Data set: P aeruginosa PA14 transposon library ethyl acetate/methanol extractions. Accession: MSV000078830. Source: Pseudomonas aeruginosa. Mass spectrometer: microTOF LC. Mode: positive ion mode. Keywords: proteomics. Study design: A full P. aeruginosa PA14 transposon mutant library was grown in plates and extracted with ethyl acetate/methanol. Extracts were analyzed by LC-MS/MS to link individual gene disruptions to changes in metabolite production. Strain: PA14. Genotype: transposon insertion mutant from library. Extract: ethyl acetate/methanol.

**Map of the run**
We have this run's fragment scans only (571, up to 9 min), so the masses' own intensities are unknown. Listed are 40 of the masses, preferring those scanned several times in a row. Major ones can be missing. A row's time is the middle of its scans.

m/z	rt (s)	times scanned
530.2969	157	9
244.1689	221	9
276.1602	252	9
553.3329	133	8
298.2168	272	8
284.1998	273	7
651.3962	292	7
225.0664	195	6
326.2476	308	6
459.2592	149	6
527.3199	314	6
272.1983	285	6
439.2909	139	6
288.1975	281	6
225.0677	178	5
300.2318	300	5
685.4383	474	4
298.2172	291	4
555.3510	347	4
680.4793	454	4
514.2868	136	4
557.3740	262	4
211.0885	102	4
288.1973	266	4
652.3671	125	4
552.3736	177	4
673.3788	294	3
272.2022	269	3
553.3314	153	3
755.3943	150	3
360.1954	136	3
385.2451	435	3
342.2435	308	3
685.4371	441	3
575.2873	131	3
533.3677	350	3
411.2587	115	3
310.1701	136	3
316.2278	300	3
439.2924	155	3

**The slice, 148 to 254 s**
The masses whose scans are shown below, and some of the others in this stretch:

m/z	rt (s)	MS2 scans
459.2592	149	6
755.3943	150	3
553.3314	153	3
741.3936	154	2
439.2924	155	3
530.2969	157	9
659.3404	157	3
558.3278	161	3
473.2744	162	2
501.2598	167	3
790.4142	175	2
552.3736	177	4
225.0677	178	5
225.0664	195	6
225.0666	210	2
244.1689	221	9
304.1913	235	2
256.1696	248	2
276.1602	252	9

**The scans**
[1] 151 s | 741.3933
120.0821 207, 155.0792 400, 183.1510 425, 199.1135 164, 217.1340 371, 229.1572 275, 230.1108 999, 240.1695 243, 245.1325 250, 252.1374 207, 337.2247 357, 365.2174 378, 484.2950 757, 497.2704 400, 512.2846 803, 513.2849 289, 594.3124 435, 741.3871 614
Tentatively CCC(C)C(NC(=O)C1CCCN1C(=O)CNC(=O)C1CCCN1C(=O)C(N)Cc1ccccc1)C(=O)N1CCCC1C(=O)NC(CC(N)=O)C(=O)O or a related isomer (C36H52N8O9, [M+H]+). Estimated probability 0.63.
Peak formulas, by exact mass: 120.0821 C8H10N+ | 183.1510 C10H19N2O+ | 217.1340 C13H17N2O+ | 240.1695 C12H22N3O2+ | 252.1374 C17H18NO+ | 741.3871 C36H53N8O9+ (precursor)

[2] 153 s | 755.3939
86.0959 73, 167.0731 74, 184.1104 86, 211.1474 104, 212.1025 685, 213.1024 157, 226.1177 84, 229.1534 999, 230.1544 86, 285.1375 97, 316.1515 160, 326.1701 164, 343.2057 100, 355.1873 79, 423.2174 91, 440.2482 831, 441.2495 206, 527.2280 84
Likely formula C33H54N8O12 ([M+H]+, ion C33H55N8O12+). Estimated probability 0.83.
Peak formulas, by exact mass: 86.0959 C5H12N+ | 184.1104 C13H14N+ | 211.1474 C16H19+ | 212.1025 C9H14N3O3+ | 213.1024 C13H13N2O+ | 226.1177 C10H16N3O3+

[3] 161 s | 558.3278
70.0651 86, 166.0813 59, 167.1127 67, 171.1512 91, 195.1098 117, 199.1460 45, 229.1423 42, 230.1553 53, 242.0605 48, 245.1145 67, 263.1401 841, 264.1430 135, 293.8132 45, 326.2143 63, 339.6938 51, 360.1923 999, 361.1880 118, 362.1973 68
Likely CC(C)C(N)C(=O)NC(C(=O)N1CCCC1C(=O)N1CCCC1C(=O)NC(Cc1ccccc1)C(=O)O)C(C)C or a close isomer (C29H43N5O6, [M+H]+). Estimated probability 0.75. Likely class: Polypeptides.
Peak formulas, by exact mass: 70.0651 C4H8N+ | 166.0813 C4H12N3O4+ | 167.1127 C4H15N4O3+ | 195.1098 C5H15N4O4+ | 230.1553 C15H20NO+ | 326.2143 C21H28NO2+ | 360.1923 C19H26N3O4+ | 361.1880 C18H25N4O4+

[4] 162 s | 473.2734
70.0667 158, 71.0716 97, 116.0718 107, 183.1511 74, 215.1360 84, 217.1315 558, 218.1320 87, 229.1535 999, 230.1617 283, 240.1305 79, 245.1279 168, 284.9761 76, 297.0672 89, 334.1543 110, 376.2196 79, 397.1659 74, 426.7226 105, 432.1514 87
Best ion formula, uncertain: C25H37N4O5+. A better scan would help confirm this. Estimated probability 0.74.
Possible structures for C25H36N4O5 [M+H]+ (probability): CCC(C)C(NC(=O)C1CCCN1C(=O)C(Cc1ccccc1)NC(=O)C1CCCN1)C(=O)O (in silico), p=0.12 | something else, p=0.88
Peak formulas, by exact mass: 70.0667 C4H8N+ | 116.0718 C5H10NO2+ | 183.1511 C10H19N2O+ | 229.1535 C11H21N2O3+ | 245.1279 C14H17N2O2+ | 376.2196 C20H30N3O4+ (loss of C5H7NO)

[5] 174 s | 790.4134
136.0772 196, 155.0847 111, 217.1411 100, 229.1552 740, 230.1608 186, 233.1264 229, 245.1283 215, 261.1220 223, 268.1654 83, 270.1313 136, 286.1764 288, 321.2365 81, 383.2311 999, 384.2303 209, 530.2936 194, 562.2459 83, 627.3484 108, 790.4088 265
Tentatively CCC(C)C(NC(=O)C1CCCN1C(=O)CNC(=O)C1CCCN1C(=O)C(Cc1ccccc1)NC(=O)C1CCCN1C(=O)C(N)Cc1ccc(O)cc1)C(=O)O or a related isomer (C41H55N7O9, [M+H]+). Estimated probability 0.63.
Peak formulas, by exact mass: 136.0772 C8H10NO+ | 155.0847 C12H11+ | 229.1552 C11H21N2O3+ | 245.1283 C14H17N2O2+ | 268.1654 C13H22N3O3+ | 790.4088 C41H56N7O9+ (precursor)

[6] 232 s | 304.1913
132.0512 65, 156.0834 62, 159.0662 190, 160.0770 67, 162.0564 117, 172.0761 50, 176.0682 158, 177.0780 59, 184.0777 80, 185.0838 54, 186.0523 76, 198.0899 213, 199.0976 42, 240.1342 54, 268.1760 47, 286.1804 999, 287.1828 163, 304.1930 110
Best ion formula, uncertain: C18H26NO3+. Estimated probability 0.61.
Peak formulas, by exact mass: 160.0770 C10H10NO+ | 162.0564 C9H8NO2+ | 172.0761 C11H10NO+ | 286.1804 C18H24NO2+ (loss of H2O) | 304.1930 C18H26NO3+ (precursor)

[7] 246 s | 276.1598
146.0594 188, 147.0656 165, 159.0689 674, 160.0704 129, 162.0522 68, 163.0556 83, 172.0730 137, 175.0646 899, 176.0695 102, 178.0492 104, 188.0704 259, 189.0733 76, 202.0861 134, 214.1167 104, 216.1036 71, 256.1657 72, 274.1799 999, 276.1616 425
Ion formula C16H22NO3+; adduct and structure open. Estimated probability 0.99. Likely class: Quinolines and derivatives.
Peak formulas, by exact mass: 146.0594 C9H8NO+ | 163.0556 C13H7+ | 178.0492 C9H8NO3+ (loss of C7H14) | 188.0704 C11H10NO2+ (loss of C5H12O) | 202.0861 C12H12NO2+ (loss of C4H10O) | 216.1036 C13H14NO2+ (loss of C3H8O) | 276.1616 C16H22NO3+ (precursor)

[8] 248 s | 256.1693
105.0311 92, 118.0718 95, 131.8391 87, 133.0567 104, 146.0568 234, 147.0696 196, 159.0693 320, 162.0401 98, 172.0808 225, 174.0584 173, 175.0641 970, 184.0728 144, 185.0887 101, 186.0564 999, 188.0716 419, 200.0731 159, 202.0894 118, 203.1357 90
Best ion formula, uncertain: C17H22NO+. A better scan would help confirm this. Some main peaks are unassigned, so the spectrum may be mixed.

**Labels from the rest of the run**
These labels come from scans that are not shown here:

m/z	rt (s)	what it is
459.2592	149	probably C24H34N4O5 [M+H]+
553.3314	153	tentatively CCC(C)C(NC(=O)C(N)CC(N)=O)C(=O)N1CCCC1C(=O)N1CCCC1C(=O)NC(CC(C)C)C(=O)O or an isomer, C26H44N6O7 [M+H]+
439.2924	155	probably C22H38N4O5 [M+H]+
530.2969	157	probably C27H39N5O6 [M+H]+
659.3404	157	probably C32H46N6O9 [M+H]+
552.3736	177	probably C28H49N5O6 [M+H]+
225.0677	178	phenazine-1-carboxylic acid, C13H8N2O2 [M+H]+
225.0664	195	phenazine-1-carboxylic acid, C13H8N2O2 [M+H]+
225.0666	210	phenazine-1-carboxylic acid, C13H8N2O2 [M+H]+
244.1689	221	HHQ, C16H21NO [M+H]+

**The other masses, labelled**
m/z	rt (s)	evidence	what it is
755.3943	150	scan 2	probably C33H54N8O12 [M+H]+
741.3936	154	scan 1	tentatively CCC(C)C(NC(=O)C1CCCN1C(=O)CNC(=O)C1CCCN1C(=O)C(N)Cc1ccccc1)C(=O)N1CCCC1C(=O)NC(CC(N)=O)C(=O)O or an isomer, C36H52N8O9 [M+H]+
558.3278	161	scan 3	likely CC(C)C(N)C(=O)NC(C(=O)N1CCCC1C(=O)N1CCCC1C(=O)NC(Cc1ccccc1)C(=O)O)C(C)C or an isomer, C29H43N5O6 [M+H]+
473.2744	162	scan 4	tentatively C25H37N4O5+
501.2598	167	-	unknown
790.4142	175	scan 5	tentatively CCC(C)C(NC(=O)C1CCCN1C(=O)CNC(=O)C1CCCN1C(=O)C(Cc1ccccc1)NC(=O)C1CCCN1C(=O)C(N)Cc1ccc(O)cc1)C(=O)O or an isomer, C41H55N7O9 [M+H]+
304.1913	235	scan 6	tentatively C18H26NO3+
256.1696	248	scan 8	tentatively C17H22NO+ (the spectrum may be mixed)
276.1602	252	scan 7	C16H22NO3+